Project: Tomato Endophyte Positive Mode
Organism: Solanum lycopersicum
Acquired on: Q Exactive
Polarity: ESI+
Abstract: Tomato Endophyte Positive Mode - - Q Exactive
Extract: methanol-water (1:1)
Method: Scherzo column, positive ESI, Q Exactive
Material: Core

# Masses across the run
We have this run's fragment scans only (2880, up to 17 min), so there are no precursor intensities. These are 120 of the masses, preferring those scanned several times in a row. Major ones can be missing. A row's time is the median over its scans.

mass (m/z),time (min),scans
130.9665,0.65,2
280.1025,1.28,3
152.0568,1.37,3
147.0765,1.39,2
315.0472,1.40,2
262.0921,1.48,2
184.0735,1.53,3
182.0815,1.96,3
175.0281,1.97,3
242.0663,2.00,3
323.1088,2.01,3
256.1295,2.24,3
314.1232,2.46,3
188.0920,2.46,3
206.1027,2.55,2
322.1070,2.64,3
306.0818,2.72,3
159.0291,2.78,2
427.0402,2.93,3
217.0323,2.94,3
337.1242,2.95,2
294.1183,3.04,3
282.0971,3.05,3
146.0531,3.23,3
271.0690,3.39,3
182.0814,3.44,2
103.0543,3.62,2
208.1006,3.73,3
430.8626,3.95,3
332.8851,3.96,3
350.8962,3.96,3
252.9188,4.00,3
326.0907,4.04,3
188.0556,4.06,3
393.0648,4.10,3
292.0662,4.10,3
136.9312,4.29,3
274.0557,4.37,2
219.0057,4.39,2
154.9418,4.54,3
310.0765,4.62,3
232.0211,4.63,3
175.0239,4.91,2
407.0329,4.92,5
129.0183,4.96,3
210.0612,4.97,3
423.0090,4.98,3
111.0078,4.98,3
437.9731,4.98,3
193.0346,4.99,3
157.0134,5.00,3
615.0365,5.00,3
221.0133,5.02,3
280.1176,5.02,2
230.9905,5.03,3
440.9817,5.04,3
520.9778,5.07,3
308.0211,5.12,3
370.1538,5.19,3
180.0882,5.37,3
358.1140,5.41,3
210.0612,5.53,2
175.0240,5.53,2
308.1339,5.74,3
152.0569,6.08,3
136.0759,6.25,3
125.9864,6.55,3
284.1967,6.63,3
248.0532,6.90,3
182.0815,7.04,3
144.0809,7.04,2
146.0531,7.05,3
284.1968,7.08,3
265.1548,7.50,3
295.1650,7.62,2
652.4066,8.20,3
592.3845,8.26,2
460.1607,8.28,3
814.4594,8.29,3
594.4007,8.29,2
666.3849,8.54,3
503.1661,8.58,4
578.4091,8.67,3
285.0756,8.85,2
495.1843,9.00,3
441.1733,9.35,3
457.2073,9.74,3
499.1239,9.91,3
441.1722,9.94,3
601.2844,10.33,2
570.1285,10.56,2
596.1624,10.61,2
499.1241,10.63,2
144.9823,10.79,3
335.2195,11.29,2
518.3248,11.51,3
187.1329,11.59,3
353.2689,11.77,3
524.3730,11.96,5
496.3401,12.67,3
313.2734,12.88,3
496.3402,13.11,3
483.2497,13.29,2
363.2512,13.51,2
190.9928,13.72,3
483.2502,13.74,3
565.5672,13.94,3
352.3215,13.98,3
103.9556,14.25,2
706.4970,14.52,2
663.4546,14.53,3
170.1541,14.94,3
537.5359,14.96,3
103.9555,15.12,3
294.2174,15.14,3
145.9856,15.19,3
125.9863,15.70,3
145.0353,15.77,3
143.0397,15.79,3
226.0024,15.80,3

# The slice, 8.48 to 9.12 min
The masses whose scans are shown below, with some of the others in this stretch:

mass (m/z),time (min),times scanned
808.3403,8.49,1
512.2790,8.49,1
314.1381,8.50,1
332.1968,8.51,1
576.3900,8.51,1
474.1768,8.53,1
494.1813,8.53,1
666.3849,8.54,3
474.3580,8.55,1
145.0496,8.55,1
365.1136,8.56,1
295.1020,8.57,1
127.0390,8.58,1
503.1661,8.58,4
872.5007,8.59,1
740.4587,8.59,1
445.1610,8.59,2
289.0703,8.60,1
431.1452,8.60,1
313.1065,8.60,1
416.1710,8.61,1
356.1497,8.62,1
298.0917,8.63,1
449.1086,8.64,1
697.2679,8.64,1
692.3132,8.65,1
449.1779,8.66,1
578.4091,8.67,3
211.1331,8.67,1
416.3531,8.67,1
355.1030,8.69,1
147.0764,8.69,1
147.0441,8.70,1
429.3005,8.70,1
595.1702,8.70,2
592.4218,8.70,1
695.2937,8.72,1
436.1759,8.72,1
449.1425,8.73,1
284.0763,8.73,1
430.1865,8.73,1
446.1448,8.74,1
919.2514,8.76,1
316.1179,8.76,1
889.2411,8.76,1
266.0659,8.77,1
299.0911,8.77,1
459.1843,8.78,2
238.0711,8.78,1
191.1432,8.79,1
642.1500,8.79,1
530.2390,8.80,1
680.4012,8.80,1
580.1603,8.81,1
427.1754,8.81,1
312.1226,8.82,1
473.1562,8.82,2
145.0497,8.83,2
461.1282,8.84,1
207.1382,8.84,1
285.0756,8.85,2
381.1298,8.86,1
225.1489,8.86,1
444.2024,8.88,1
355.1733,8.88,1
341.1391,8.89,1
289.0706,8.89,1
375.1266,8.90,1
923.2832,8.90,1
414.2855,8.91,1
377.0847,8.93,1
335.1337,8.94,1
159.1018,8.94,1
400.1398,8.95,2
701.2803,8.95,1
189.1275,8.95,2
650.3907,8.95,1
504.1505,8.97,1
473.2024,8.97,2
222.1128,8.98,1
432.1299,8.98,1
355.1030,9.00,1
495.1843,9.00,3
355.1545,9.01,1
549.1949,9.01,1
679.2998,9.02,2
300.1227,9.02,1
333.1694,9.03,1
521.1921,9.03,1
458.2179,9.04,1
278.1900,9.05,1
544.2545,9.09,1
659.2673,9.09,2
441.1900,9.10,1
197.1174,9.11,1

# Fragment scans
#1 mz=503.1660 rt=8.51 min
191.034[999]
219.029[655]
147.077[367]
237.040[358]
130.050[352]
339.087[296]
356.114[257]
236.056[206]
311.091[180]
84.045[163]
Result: Ion C24H27N2O10+, likely [M+H]+ of C24H26N2O10; structure open. Confidence 0.91.
Peak formulas, by exact mass:
  m/z 84.045 C4H6NO+
  m/z 130.050 C5H8NO3+
  m/z 147.077 C5H11N2O3+
  m/z 191.034 C10H7O4+
  m/z 219.029 C11H7O5+
  m/z 236.056 C11H10NO5+
  m/z 237.040 C11H9O6+
  m/z 311.091 C18H15O5+
  m/z 339.087 C19H15O6+
  m/z 356.114 C19H18NO6+

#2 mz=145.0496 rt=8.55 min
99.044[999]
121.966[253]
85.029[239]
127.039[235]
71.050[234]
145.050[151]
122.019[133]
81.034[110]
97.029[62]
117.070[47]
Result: Ion formula C6H9O4+; adduct and structure open. Confidence 1.00.
Peak formulas, by exact mass:
  m/z 71.050 C4H7O+ (C2H2O3 lost)
  m/z 81.034 C5H5O+ (CH2O2 + H2O lost)
  m/z 85.029 C4H5O2+ (C2H4O2 lost)
  m/z 97.029 C5H5O2+ (CH4O2 lost)
  m/z 99.044 C5H7O2+ (CH2O2 lost)
  m/z 127.039 C6H7O3+ (H2O lost)
  m/z 145.050 C6H9O4+ precursor

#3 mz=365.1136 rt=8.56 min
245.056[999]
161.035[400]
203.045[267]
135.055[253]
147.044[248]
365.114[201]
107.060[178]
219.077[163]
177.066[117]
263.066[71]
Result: Formula candidates: C20H17N2O5+, score 0.69. If right, neutral C20H16N2O5, [M+H]+. Assuming C20H17N2O5+: peaks explained: 263.066 C12H11N2O5+, 245.056 C12H9N2O4+, 219.077 C11H11N2O3+, 203.045 C10H7N2O3+, 177.066 C9H9N2O2+, 161.035 C8H5N2O2+, 147.044 C9H7O2+, 135.055 C7H7N2O+, 107.060 C6H7N2+.

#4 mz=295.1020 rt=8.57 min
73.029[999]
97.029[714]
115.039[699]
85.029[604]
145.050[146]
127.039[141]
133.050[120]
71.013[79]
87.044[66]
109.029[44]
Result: Ion formula C11H19O9+; adduct and structure open. Confidence 1.00.
Peak formulas, by exact mass:
  m/z 71.013 C3H3O2+
  m/z 73.029 C3H5O2+
  m/z 85.029 C4H5O2+
  m/z 87.044 C4H7O2+
  m/z 97.029 C5H5O2+
  m/z 109.029 C6H5O2+
  m/z 115.039 C5H7O3+
  m/z 127.039 C6H7O3+
  m/z 133.050 C5H9O4+
  m/z 145.050 C6H9O4+

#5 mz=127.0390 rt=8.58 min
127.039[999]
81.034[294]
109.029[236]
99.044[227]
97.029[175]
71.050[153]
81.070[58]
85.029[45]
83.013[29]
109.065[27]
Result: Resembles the [M+H-H2O]+ spectrum of 3,4-dihydroxyphenylglycol (OCC(O)c1ccc(O)c(O)c1, m/z 153.0546); the precursor differs by -C2H2. Ion formula C6H7O3+. Treat the relationship as a lead only.
Peak formulas, by exact mass:
  m/z 71.050 C4H7O+ (C2O2 lost)
  m/z 81.034 C5H5O+ (CH2O2 lost)
  m/z 83.013 C4H3O2+ (C2H4O lost)
  m/z 85.029 C4H5O2+ (C2H2O lost)
  m/z 97.029 C5H5O2+ (CH2O lost)
  m/z 99.044 C5H7O2+ (CO lost)
  m/z 109.029 C6H5O2+ (H2O lost)
  m/z 127.039 C6H7O3+ precursor

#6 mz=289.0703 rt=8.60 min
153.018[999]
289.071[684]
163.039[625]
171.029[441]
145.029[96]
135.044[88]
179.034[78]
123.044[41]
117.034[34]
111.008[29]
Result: [M+H]+ of Eriodictyol (C15H12O6); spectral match. O=C1CC(c2ccc(O)c(O)c2)Oc2cc(O)cc(O)c21 Ambiguous: O=C1c2cc(O)cc(O)c2OCC1c1ccc(O)c(O)c1 fits too.
Peak formulas, by exact mass:
  m/z 111.008 C5H3O3+
  m/z 117.034 C8H5O+
  m/z 123.044 C7H7O2+
  m/z 135.044 C8H7O2+
  m/z 145.029 C9H5O2+
  m/z 153.018 C7H5O4+
  m/z 163.039 C9H7O3+
  m/z 171.029 C7H7O5+
  m/z 179.034 C9H7O4+
  m/z 289.071 C15H13O6+ precursor

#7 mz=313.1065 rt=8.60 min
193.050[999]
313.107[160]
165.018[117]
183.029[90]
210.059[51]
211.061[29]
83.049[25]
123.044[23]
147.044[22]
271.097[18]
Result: Ion C18H17O5+, likely [M+H]+ of C18H16O5; structure open. Confidence 0.72.
Peak formulas, by exact mass:
  m/z 165.018 C8H5O4+
  m/z 183.029 C8H7O5+
  m/z 193.050 C10H9O4+
  m/z 313.107 C18H17O5+ precursor
Possible structures for C18H16O5 [M+H]+ (probability):
  C=CCc1c(O)cc(O)c2c1OC(c1ccc(O)cc1)CC2=O: 8%
  C=CCc1c(O)cc(O)c(C(=O)C=Cc2ccc(O)cc2)c1O: 8%
  C=CCc1c(O)cc2c(c1O)C(=O)CC(c1ccc(O)cc1)O2: 8%
  none of these: 76%

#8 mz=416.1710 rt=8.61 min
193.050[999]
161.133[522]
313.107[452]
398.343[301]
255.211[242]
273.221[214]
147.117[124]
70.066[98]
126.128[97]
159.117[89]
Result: Tentative composition C22H26NO7+. Confidence 0.70.
Peak formulas, by exact mass:
  m/z 70.066 C4H8N+
  m/z 126.128 C8H16N+
  m/z 147.117 C11H15+
  m/z 159.117 C12H15+
  m/z 161.133 C12H17+
  m/z 193.050 C10H9O4+
  m/z 313.107 C18H17O5+

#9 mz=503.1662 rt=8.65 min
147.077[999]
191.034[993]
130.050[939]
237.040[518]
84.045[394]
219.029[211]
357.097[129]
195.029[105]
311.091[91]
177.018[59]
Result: Ion C24H27N2O10+, likely [M+H]+ of C24H26N2O10; structure open. Confidence 0.92.
Peak formulas, by exact mass:
  m/z 84.045 C4H6NO+
  m/z 130.050 C5H8NO3+
  m/z 147.077 C5H11N2O3+
  m/z 177.018 C9H5O4+
  m/z 191.034 C10H7O4+
  m/z 195.029 C9H7O5+
  m/z 219.029 C11H7O5+
  m/z 237.040 C11H9O6+
  m/z 311.091 C18H15O5+
  m/z 357.097 C19H17O7+

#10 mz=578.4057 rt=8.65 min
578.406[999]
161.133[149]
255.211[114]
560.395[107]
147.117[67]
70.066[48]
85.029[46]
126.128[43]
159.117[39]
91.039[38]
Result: Ion formula C33H56NO7+; adduct and structure open. Confidence 1.00. Class: Steroids and steroid derivatives.
Peak formulas, by exact mass:
  m/z 70.066 C4H8N+
  m/z 85.029 C4H5O2+
  m/z 91.039 C3H7O3+
  m/z 126.128 C8H16N+
  m/z 147.117 C11H15+
  m/z 159.117 C12H15+
  m/z 161.133 C12H17+
  m/z 255.211 C19H27+
  m/z 560.395 C33H54NO6+ (H2O lost)
  m/z 578.406 C33H56NO7+ precursor

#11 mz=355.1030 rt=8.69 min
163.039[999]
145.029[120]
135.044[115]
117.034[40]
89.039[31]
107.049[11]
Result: Neutral formula C16H18O9 ([M+H]+); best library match Chlorogenic Acid, SMILES O=C(C=Cc1ccc(O)c(O)c1)OC1CC(O)(C(=O)O)CC(O)C1O. Alternative with the same formula: Cryptochlorogenic acid (O=C(C=Cc1ccc(O)c(O)c1)OC1C(O)CC(O)(C(=O)O)CC1O).
Peak formulas, by exact mass:
  m/z 89.039 C7H5+
  m/z 107.049 C7H7O+
  m/z 117.034 C8H5O+
  m/z 135.044 C8H7O2+
  m/z 145.029 C9H5O2+
  m/z 163.039 C9H7O3+

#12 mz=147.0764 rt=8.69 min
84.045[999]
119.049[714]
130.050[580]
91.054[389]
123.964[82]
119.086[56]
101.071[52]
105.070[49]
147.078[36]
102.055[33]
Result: Likely Glutamine, NC(=O)CCC(N)C(=O)O or a close isomer (C5H10N2O3, [M+H]+). Confidence 0.76.
Peak formulas, by exact mass:
  m/z 84.045 C4H6NO+ (CH5NO2 lost)
  m/z 101.071 C4H9N2O+ (CH2O2 lost)
  m/z 130.050 C5H8NO3+ (NH3 lost)
  m/z 147.078 C5H11N2O3+ precursor
Possible structures for C5H10N2O3 [M+H]+ (probability):
  Glutamine, NC(=O)CCC(N)C(=O)O: 47%
  none of these: 53%

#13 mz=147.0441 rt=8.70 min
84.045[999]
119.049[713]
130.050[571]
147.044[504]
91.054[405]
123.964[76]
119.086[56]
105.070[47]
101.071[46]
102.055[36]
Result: Ion formula C9H7O2+; adduct and structure open.

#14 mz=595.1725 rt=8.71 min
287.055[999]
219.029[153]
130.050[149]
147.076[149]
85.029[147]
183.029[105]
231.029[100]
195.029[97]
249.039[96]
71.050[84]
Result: Small ions: 147.076 C5H11N2O3+, 130.050 C5H8NO3+, 85.029 C4H5O2+, 71.050 C4H7O+. Formula candidates: C33H27N2O9+, score 0.09.

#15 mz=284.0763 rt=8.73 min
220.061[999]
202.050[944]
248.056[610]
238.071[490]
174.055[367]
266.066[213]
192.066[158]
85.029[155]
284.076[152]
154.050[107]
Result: Ion C12H14NO7+, likely [M+H]+ of C12H13NO7; structure open. Confidence 1.00.
Peak formulas, by exact mass:
  m/z 85.029 C4H5O2+
  m/z 154.050 C7H8NO3+
  m/z 174.055 C10H8NO2+
  m/z 192.066 C10H10NO3+ (C2H4O4 lost)
  m/z 202.050 C11H8NO3+
  m/z 220.061 C11H10NO4+ (CH2O2 + H2O lost)
  m/z 238.071 C11H12NO5+ (CH2O2 lost)
  m/z 248.056 C12H10NO5+ (2 H2O lost)
  m/z 266.066 C12H12NO6+ (H2O lost)
  m/z 284.076 C12H14NO7+ precursor
Possible structures for C12H13NO7 [M+H]+ (probability):
  O=C(O)CCC(Nc1cc(C(=O)O)ccc1O)C(=O)O: 21%
  O=C(O)CCC(Nc1c(O)cccc1C(=O)O)C(=O)O: 4%
  none of these: 75%

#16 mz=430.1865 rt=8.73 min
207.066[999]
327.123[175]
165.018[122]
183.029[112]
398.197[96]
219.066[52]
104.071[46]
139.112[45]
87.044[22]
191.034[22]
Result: Tentative composition C23H28NO7+. This ion alone may not settle the call. Confidence 0.57.
Peak formulas, by exact mass:
  m/z 104.071 C4H10NO2+
  m/z 139.112 C9H15O+
  m/z 165.018 C8H5O4+
  m/z 183.029 C8H7O5+
  m/z 207.066 C11H11O4+
  m/z 219.066 C12H11O4+
  m/z 327.123 C19H19O5+

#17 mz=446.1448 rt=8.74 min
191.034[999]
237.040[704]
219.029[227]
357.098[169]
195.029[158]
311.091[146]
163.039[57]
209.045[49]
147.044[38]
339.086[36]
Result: Tentative composition C22H24NO9+. Confidence 0.76.
Peak formulas, by exact mass:
  m/z 163.039 C9H7O3+
  m/z 191.034 C10H7O4+
  m/z 195.029 C9H7O5+
  m/z 209.045 C10H9O5+
  m/z 219.029 C11H7O5+
  m/z 237.040 C11H9O6+
  m/z 311.091 C18H15O5+
  m/z 357.098 C19H17O7+ (C3H7NO2 lost)

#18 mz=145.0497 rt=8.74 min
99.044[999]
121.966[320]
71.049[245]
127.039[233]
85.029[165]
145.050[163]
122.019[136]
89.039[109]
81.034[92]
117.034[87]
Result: Ion formula C6H9O4+; adduct and structure open. Confidence 1.00.
Peak formulas, by exact mass:
  m/z 71.049 C4H7O+ (C2H2O3 lost)
  m/z 81.034 C5H5O+ (CH2O2 + H2O lost)
  m/z 85.029 C4H5O2+ (C2H4O2 lost)
  m/z 99.044 C5H7O2+ (CH2O2 lost)
  m/z 127.039 C6H7O3+ (H2O lost)
  m/z 145.050 C6H9O4+ precursor

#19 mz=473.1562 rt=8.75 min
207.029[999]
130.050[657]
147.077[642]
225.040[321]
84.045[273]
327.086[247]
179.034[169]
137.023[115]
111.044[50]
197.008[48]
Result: Tentative composition C23H25N2O9+. Confidence 0.59.
Peak formulas, by exact mass:
  m/z 84.045 C4H6NO+
  m/z 111.044 C6H7O2+
  m/z 130.050 C5H8NO3+
  m/z 137.023 C7H5O3+
  m/z 147.077 C5H11N2O3+
  m/z 179.034 C9H7O4+
  m/z 197.008 C8H5O6+
  m/z 207.029 C10H7O5+
  m/z 225.040 C10H9O6+
  m/z 327.086 C18H15O6+

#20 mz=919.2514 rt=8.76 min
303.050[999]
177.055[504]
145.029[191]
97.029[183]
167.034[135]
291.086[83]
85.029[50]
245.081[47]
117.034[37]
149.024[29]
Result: Ion formula C42H47O23+; adduct and structure open. Confidence 1.00.
Peak formulas, by exact mass:
  m/z 85.029 C4H5O2+
  m/z 97.029 C5H5O2+
  m/z 145.029 C9H5O2+
  m/z 167.034 C8H7O4+
  m/z 177.055 C10H9O3+
  m/z 245.081 C14H13O4+
  m/z 291.086 C15H15O6+
  m/z 303.050 C15H11O7+

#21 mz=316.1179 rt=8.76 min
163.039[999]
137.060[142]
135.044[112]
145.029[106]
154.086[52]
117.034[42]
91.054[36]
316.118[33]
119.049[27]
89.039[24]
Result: Ion formula C17H18NO5+; adduct and structure open. Confidence 1.00.
Peak formulas, by exact mass:
  m/z 117.034 C8H5O+
  m/z 135.044 C8H7O2+
  m/z 137.060 C8H9O2+
  m/z 145.029 C9H5O2+
  m/z 154.086 C8H12NO2+
  m/z 163.039 C9H7O3+
  m/z 316.118 C17H18NO5+ precursor

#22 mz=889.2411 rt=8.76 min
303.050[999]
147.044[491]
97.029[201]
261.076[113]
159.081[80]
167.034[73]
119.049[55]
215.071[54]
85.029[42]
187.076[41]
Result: Ion formula C41H45O22+; adduct and structure open. Confidence 0.98.
Peak formulas, by exact mass:
  m/z 85.029 C4H5O2+
  m/z 97.029 C5H5O2+
  m/z 119.049 C8H7O+
  m/z 147.044 C9H7O2+
  m/z 159.081 C11H11O+
  m/z 167.034 C8H7O4+
  m/z 187.076 C12H11O2+
  m/z 215.071 C13H11O3+
  m/z 261.076 C14H13O5+
  m/z 303.050 C15H11O7+

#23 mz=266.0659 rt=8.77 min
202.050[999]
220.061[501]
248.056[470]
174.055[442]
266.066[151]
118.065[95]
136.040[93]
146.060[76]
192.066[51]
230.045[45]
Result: Appears at about the same time as scan 15, and together they fit one molecule, C12H13NO7, as [M+H]+ there and [M+H-H2O]+ here. So this ion is probably C12H12NO6+.
Peak formulas, by exact mass:
  m/z 118.065 C8H8N+
  m/z 136.040 C7H6NO2+
  m/z 146.060 C9H8NO+
  m/z 174.055 C10H8NO2+ (C2H4O4 lost)
  m/z 192.066 C10H10NO3+ (C2H2O3 lost)
  m/z 202.050 C11H8NO3+ (CH2O2 + H2O lost)
  m/z 220.061 C11H10NO4+ (CH2O2 lost)
  m/z 230.045 C12H8NO4+ (2 H2O lost)
  m/z 248.056 C12H10NO5+ (H2O lost)
  m/z 266.066 C12H12NO6+ precursor

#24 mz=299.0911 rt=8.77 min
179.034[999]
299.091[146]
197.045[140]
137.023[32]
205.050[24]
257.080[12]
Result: Tentative composition C17H15O5+. Confidence 0.51.
Peak formulas, by exact mass:
  m/z 179.034 C9H7O4+
  m/z 197.045 C9H9O5+
  m/z 299.091 C17H15O5+ precursor

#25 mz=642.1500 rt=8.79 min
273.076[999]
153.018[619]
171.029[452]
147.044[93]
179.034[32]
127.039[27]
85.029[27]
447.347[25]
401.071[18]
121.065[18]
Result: Formula candidates: C23H32NO20+, score 0.31; C21H33NNaO20+, score 0.17.

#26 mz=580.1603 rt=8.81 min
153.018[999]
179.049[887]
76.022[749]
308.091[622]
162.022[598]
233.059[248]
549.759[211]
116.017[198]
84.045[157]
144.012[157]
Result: Ion C25H30N3O11S+, likely [M+H]+ of C25H29N3O11S; structure open. Confidence 0.94. Class: Carboxylic acids and derivatives.
Peak formulas, by exact mass:
  m/z 76.022 C2H6NS+
  m/z 84.045 C4H6NO+
  m/z 116.017 C4H6NOS+
  m/z 144.012 C5H6NO2S+
  m/z 153.018 C7H5O4+
  m/z 162.022 C5H8NO3S+
Possible structures for C25H29N3O11S [M+H]+ (probability):
  NC(CCC(=O)NC(CSC(CC(=O)c1c(O)cc(O)cc1O)c1ccc(O)cc1)C(=O)NCC(=O)O)C(=O)O (in silico): 11%
  none of these: 89%

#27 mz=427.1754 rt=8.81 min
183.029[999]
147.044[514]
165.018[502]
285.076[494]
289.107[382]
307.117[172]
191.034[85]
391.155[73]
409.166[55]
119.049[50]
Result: Ion formula C24H27O7+; adduct and structure open. Confidence 0.99.
Peak formulas, by exact mass:
  m/z 119.049 C8H7O+
  m/z 147.044 C9H7O2+
  m/z 165.018 C8H5O4+
  m/z 183.029 C8H7O5+
  m/z 191.034 C10H7O4+
  m/z 285.076 C16H13O5+
  m/z 289.107 C16H17O5+
  m/z 307.117 C16H19O6+
  m/z 391.155 C24H23O5+ (2 H2O lost)
  m/z 409.166 C24H25O6+ (H2O lost)

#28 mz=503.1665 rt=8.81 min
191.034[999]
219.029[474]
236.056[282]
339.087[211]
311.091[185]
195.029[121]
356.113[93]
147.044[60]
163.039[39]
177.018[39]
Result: Ion C24H27N2O10+, likely [M+H]+ of C24H26N2O10; structure open. This scan alone may not settle the call. Confidence 0.77.
Peak formulas, by exact mass:
  m/z 147.044 C9H7O2+
  m/z 191.034 C10H7O4+
  m/z 195.029 C9H7O5+
  m/z 219.029 C11H7O5+
  m/z 236.056 C11H10NO5+
  m/z 311.091 C18H15O5+
  m/z 339.087 C19H15O6+
  m/z 356.113 C19H18NO6+

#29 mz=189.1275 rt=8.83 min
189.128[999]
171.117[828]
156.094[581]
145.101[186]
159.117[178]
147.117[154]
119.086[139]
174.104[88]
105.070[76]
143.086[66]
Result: Ion formula C13H17O+; adduct and structure open. Confidence 1.00.
Peak formulas, by exact mass:
  m/z 105.070 C8H9+ (C5H8O lost)
  m/z 119.086 C9H11+ (C4H6O lost)
  m/z 143.086 C11H11+ (C2H6O lost)
  m/z 145.101 C11H13+ (C2H4O lost)
  m/z 147.117 C11H15+ (C2H2O lost)
  m/z 156.094 C12H12+•
  m/z 159.117 C12H15+ (CH2O lost)
  m/z 171.117 C13H15+ (H2O lost)
  m/z 174.104 C12H14O+•
  m/z 189.128 C13H17O+ precursor

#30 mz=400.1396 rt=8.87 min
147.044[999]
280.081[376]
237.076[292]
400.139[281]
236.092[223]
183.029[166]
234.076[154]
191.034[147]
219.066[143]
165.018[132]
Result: Ion C21H22NO7+, likely [M+H]+ of C21H21NO7; structure open. Confidence 0.98.
Peak formulas, by exact mass:
  m/z 147.044 C9H7O2+
  m/z 165.018 C8H5O4+
  m/z 183.029 C8H7O5+
  m/z 191.034 C10H7O4+
  m/z 219.066 C12H11O4+
  m/z 234.076 C12H12NO4+
  m/z 236.092 C12H14NO4+
  m/z 237.076 C12H13O5+
  m/z 280.081 C13H14NO6+
  m/z 400.139 C21H22NO7+ precursor

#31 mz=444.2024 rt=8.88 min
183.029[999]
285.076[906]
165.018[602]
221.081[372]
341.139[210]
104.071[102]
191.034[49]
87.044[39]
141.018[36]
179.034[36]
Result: Tentative composition C24H30NO7+. This ion alone may not settle the call. Confidence 0.85.
Peak formulas, by exact mass:
  m/z 165.018 C8H5O4+
  m/z 183.029 C8H7O5+
  m/z 191.034 C10H7O4+
  m/z 221.081 C12H13O4+
  m/z 285.076 C16H13O5+
  m/z 341.139 C20H21O5+

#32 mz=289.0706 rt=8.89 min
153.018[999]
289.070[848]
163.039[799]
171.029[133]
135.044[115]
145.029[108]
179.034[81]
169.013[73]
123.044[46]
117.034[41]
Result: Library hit: Eriodictyol; C15H12O6; [M+H]+; O=C1CC(c2ccc(O)c(O)c2)Oc2cc(O)cc(O)c21. The spectrum does not separate it from O=C1c2cc(O)cc(O)c2OCC1c1ccc(O)c(O)c1.
Peak formulas, by exact mass:
  m/z 117.034 C8H5O+
  m/z 123.044 C7H7O2+
  m/z 135.044 C8H7O2+
  m/z 145.029 C9H5O2+
  m/z 153.018 C7H5O4+
  m/z 163.039 C9H7O3+
  m/z 171.029 C7H7O5+
  m/z 179.034 C9H7O4+
  m/z 289.070 C15H13O6+ precursor

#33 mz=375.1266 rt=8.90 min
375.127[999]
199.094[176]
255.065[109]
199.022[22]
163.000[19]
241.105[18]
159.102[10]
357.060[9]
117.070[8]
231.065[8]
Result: Ion C14H24NaO10+, likely [M+Na]+ of C14H24O10; structure open. Confidence 0.94.
Peak formulas, by exact mass:
  m/z 117.070 C9H9+
  m/z 159.102 C8H15O3+
  m/z 199.022 C6H8NaO6+
  m/z 199.094 C8H16NaO4+
  m/z 231.065 C13H11O4+
  m/z 241.105 C10H18NaO5+
  m/z 375.127 C14H24NaO10+ precursor

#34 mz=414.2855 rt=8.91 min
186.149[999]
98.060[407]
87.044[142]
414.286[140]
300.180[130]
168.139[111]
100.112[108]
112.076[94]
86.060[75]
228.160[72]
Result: Ion C22H40NO6+, likely [M+H]+ of C22H39NO6; structure open. Confidence 0.70.
Peak formulas, by exact mass:
  m/z 86.060 C4H8NO+
  m/z 87.044 C4H7O2+
  m/z 98.060 C5H8NO+
  m/z 100.112 C6H14N+
  m/z 112.076 C6H10NO+
  m/z 168.139 C10H18NO+
  m/z 186.149 C10H20NO2+
  m/z 228.160 C12H22NO3+
  m/z 300.180 C15H26NO5+
  m/z 414.286 C22H40NO6+ precursor

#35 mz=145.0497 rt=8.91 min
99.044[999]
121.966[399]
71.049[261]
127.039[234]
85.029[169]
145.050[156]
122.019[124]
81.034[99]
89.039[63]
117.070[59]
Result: Ion formula C6H9O4+; adduct and structure open. Confidence 1.00.
Peak formulas, by exact mass:
  m/z 71.049 C4H7O+ (C2H2O3 lost)
  m/z 81.034 C5H5O+ (CH2O2 + H2O lost)
  m/z 85.029 C4H5O2+ (C2H4O2 lost)
  m/z 99.044 C5H7O2+ (CH2O2 lost)
  m/z 127.039 C6H7O3+ (H2O lost)
  m/z 145.050 C6H9O4+ precursor

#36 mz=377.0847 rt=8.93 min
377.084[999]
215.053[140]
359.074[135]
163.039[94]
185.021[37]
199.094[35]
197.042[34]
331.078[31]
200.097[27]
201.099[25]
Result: C16H18O9, [M+Na]+: Chlorogenic Acid or an isomer (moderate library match). C1(O)(C(=O)O)CC(O)C(O)C(OC(=O)C=Cc2ccc(O)c(O)c2)C1 Ambiguous: Cryptochlorogenic acid (O=C(C=Cc1ccc(O)c(O)c1)OC1C(O)CC(O)(C(=O)O)CC1O) fits too.
Peak formulas, by exact mass:
  m/z 163.039 C9H7O3+
  m/z 185.021 C9H6NaO3+
  m/z 197.042 C7H10NaO5+
  m/z 215.053 C7H12NaO6+
  m/z 359.074 C16H16NaO8+ (H2O lost)
  m/z 377.084 C16H18NaO9+ precursor

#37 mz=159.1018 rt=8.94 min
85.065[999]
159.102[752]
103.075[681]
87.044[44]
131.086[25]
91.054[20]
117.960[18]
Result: Ion formula C8H15O3+; adduct and structure open. Confidence 1.00.
Peak formulas, by exact mass:
  m/z 85.065 C5H9O+ (C3H6O2 lost)
  m/z 87.044 C4H7O2+ (C4H8O lost)
  m/z 103.075 C5H11O2+ (C3H4O lost)
  m/z 159.102 C8H15O3+ precursor

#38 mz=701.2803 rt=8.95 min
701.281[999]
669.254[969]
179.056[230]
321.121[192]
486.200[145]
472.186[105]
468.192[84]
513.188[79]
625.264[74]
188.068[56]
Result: Ion C35H42N4NaO10+, likely [M+Na]+ of C35H42N4O10; structure open. Confidence 0.96. Class: Tetrapyrroles and derivatives.
Peak formulas, by exact mass:
  m/z 179.056 C6H11O6+
  m/z 188.068 C9H11NNaO2+
  m/z 486.200 C26H29N3NaO5+
  m/z 669.254 C34H38N4NaO9+ (CH4O lost)
  m/z 701.281 C35H42N4NaO10+ precursor
Possible structures for C35H42N4O10 [M+Na]+ (probability):
  Hv-NCC-1, COC(=O)C1C(=O)c2c([nH]c(Cc3[nH]c(C=O)c(C)c3CCO)c2C)C1c1[nH]c(CC2NC(=O)C(C(O)CO)=C2C)c(C)c1CCC(=O)O: 40%
  none of these: 60%

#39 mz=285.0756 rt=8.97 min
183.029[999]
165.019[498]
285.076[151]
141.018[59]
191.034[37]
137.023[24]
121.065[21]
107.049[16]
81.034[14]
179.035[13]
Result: Ion formula C16H13O5+; adduct and structure open. Possibly formed in the source. Confidence 1.00.
Peak formulas, by exact mass:
  m/z 141.018 C6H5O4+
  m/z 165.019 C8H5O4+
  m/z 183.029 C8H7O5+
  m/z 285.076 C16H13O5+ precursor

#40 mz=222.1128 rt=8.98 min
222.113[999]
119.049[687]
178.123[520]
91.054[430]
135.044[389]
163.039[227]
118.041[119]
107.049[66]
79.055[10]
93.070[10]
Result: Ion formula C12H16NO3+; adduct and structure open. Confidence 1.00.
Peak formulas, by exact mass:
  m/z 91.054 C7H7+
  m/z 107.049 C7H7O+
  m/z 118.041 C8H6O+•
  m/z 119.049 C8H7O+
  m/z 135.044 C8H7O2+ (C4H9NO lost)
  m/z 163.039 C9H7O3+ (C3H9N lost)
  m/z 178.123 C11H16NO+ (CO2 lost)
  m/z 222.113 C12H16NO3+ precursor

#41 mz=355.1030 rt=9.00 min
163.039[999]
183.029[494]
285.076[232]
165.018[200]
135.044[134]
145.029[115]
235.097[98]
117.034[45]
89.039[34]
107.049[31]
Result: Appears at about the same time as scan 36, and together they fit one molecule, C16H18O9, as [M+Na]+ there and [M+H]+ here. [M+H]+ of C16H18O9. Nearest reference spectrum Chlorogenic Acid, O=C(C=Cc1ccc(O)c(O)c1)OC1CC(O)(C(=O)O)CC(O)C1O; the fit is partial, so an isomer is as likely. Could also be Cryptochlorogenic acid (O=C(C=Cc1ccc(O)c(O)c1)OC1C(O)CC(O)(C(=O)O)CC1O).
Peak formulas, by exact mass:
  m/z 89.039 C7H5+
  m/z 107.049 C7H7O+
  m/z 117.034 C8H5O+
  m/z 135.044 C8H7O2+
  m/z 145.029 C9H5O2+
  m/z 163.039 C9H7O3+

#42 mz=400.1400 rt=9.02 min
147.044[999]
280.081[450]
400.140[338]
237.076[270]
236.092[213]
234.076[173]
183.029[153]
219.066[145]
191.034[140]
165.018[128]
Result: Ion C21H22NO7+, likely [M+H]+ of C21H21NO7; structure open. Confidence 0.98.
Peak formulas, by exact mass:
  m/z 147.044 C9H7O2+
  m/z 165.018 C8H5O4+
  m/z 183.029 C8H7O5+
  m/z 191.034 C10H7O4+
  m/z 219.066 C12H11O4+
  m/z 234.076 C12H12NO4+
  m/z 236.092 C12H14NO4+
  m/z 237.076 C12H13O5+
  m/z 280.081 C13H14NO6+
  m/z 400.140 C21H22NO7+ precursor

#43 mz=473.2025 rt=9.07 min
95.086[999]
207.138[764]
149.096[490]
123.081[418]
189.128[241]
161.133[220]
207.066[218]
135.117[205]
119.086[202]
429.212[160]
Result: Ion C22H33O11+, likely [M+H]+ of C22H32O11; structure open. Confidence 0.88.
Peak formulas, by exact mass:
  m/z 95.086 C7H11+
  m/z 119.086 C9H11+
  m/z 123.081 C8H11O+
  m/z 135.117 C10H15+
  m/z 149.096 C10H13O+
  m/z 161.133 C12H17+
  m/z 189.128 C13H17O+
  m/z 207.066 C11H11O4+
  m/z 207.138 C13H19O2+
  m/z 429.212 C21H33O9+ (CO2 lost)

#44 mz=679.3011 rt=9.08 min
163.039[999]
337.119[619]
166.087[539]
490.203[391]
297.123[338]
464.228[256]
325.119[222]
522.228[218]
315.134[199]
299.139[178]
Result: Appears at about the same time as scan 38, and together they fit one molecule, C35H42N4O10, as [M+Na]+ there and [M+H]+ here. [M+H]+ of C35H42N4O10; best candidate, uncertain: Hv-NCC-1, COC(=O)C1C(=O)c2c([nH]c(Cc3[nH]c(C=O)c(C)c3CCO)c2C)C1c1[nH]c(CC2NC(=O)C(C(O)CO)=C2C)c(C)c1CCC(=O)O. Confidence 0.58.
Peak formulas, by exact mass:
  m/z 163.039 C9H7O3+
  m/z 166.087 C9H12NO2+
  m/z 297.123 C17H17N2O3+
  m/z 299.139 C17H19N2O3+
  m/z 315.134 C17H19N2O4+
  m/z 325.119 C18H17N2O4+
  m/z 337.119 C19H17N2O4+
  m/z 464.228 C24H34NO8+
  m/z 490.203 C32H28NO4+
  m/z 522.228 C33H32NO5+
Possible structures for C35H42N4O10 [M+H]+ (probability):
  Hv-NCC-1, COC(=O)C1C(=O)c2c([nH]c(Cc3[nH]c(C=O)c(C)c3CCO)c2C)C1c1[nH]c(CC2NC(=O)C(C(O)CO)=C2C)c(C)c1CCC(=O)O: 58%
  none of these: 42%

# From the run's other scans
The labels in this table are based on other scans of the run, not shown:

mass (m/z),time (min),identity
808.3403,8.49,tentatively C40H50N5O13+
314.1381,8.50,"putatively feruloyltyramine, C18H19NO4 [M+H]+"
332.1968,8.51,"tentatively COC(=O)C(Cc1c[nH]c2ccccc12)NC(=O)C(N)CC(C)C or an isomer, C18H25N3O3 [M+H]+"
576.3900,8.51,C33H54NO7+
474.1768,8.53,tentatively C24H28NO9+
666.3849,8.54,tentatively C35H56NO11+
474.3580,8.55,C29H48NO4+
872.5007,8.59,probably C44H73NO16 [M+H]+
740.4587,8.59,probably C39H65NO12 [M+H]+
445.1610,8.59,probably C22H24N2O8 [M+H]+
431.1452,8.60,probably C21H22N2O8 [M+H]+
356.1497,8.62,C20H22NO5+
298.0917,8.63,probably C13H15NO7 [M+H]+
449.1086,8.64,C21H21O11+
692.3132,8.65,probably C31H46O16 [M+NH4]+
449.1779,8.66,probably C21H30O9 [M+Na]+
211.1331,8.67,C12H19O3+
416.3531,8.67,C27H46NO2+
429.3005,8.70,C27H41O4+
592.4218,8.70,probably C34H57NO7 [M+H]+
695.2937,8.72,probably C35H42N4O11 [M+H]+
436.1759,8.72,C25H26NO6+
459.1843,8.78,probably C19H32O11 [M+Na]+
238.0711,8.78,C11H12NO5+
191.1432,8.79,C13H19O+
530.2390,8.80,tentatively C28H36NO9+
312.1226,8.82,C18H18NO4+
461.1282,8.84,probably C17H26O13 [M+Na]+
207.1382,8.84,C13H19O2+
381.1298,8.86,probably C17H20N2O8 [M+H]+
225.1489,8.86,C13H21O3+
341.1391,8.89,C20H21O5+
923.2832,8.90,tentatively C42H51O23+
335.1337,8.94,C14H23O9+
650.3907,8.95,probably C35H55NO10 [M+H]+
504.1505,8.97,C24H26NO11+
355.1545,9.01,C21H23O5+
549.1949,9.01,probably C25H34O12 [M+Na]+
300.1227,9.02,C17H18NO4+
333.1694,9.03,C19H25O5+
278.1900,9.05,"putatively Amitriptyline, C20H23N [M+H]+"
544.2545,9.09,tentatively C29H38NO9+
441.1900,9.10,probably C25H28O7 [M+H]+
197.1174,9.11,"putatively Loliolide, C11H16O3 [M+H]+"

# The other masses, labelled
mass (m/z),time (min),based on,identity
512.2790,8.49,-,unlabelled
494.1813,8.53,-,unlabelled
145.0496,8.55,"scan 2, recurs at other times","C6H9O4+ (perhaps background, or a peak's tail)"
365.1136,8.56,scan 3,unlabelled
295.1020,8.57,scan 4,C11H19O9+
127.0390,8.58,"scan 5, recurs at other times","C6H7O3+ (perhaps background, or a peak's tail)"
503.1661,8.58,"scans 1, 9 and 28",probably C24H26N2O10 [M+H]+
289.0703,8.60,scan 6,"putatively Eriodictyol or an isomer, C15H12O6 [M+H]+"
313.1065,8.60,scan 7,probably C18H16O5 [M+H]+
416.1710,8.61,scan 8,tentatively C22H26NO7+
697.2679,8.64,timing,probably [M+Na]+ of the molecule that gives 692.3132 (C31H46O16)
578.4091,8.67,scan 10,C33H56NO7+
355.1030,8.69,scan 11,"putatively Chlorogenic Acid or an isomer, C16H18O9 [M+H]+"
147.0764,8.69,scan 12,"likely Glutamine or an isomer, C5H10N2O3 [M+H]+"
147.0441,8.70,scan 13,probably C9H7O2+
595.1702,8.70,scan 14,unlabelled
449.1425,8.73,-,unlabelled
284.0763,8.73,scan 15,probably C12H13NO7 [M+H]+
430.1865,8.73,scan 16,tentatively C23H28NO7+
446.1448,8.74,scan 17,tentatively C22H24NO9+
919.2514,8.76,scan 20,C42H47O23+
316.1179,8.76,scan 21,C17H18NO5+
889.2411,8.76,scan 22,C41H45O22+
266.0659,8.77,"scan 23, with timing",probably [M+H-H2O]+ of the molecule that gives 284.0763 (C12H13NO7)
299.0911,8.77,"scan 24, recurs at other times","tentatively C17H15O5+ (perhaps background, or a peak's tail)"
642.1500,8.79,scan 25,unlabelled
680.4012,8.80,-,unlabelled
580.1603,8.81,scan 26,probably C25H29N3O11S [M+H]+
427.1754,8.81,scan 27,C24H27O7+
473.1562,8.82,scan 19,tentatively C23H25N2O9+
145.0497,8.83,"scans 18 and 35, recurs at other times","C6H9O4+ (perhaps background, or a peak's tail)"
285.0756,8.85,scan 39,C16H13O5+
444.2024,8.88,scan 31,tentatively C24H30NO7+
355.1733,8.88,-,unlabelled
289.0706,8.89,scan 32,"putatively Eriodictyol or an isomer, C15H12O6 [M+H]+"
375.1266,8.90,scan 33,probably C14H24O10 [M+Na]+
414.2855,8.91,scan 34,probably C22H39NO6 [M+H]+
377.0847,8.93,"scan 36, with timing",probably [M+Na]+ of the molecule that gives 355.1030 (tentatively Chlorogenic Acid or an isomer)
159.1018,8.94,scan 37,C8H15O3+
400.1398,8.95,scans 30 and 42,probably C21H21NO7 [M+H]+
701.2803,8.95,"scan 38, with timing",probably [M+Na]+ of the molecule that gives 679.2998 (tentatively Hv-NCC-1)
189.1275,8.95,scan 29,C13H17O+
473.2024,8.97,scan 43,probably C22H32O11 [M+H]+
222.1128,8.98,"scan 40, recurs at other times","C12H16NO3+ (perhaps background, or a peak's tail)"
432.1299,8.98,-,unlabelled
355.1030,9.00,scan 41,"tentatively Chlorogenic Acid or an isomer, C16H18O9 [M+H]+"
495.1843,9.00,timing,probably [M+Na]+ of the molecule that gives 473.2024 (C22H32O11)
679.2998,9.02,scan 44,"tentatively Hv-NCC-1, C35H42N4O10 [M+H]+"
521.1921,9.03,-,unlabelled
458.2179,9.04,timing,probably [M+NH4]+ of the molecule that gives 441.1900 (C25H28O7)
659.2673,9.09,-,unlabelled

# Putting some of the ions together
- At 8.65 min, 2 masses probably come from one molecule, C31H46O16: 692.3132 [M+NH4]+ and 697.2679 [M+Na]+.
- At 8.73 min, 2 masses probably come from one molecule, C12H13NO7: 284.0763 [M+H]+ and 266.0659 [M+H-H2O]+.
- At 8.97 min, 2 masses probably come from one molecule, C22H32O11: 473.2024 [M+H]+ and 495.1843 [M+Na]+.
- At 9.00 min, 2 masses probably come from one molecule, tentatively Chlorogenic Acid or an isomer (C16H18O9): 355.1030 [M+H]+ and 377.0847 [M+Na]+.
- At 9.02 min, 2 masses probably come from one molecule, tentatively Hv-NCC-1 (C35H42N4O10): 679.2998 [M+H]+ and 701.2803 [M+Na]+.
- At 9.10 min, 2 masses probably come from one molecule, C25H28O7: 441.1900 [M+H]+ and 458.2179 [M+NH4]+.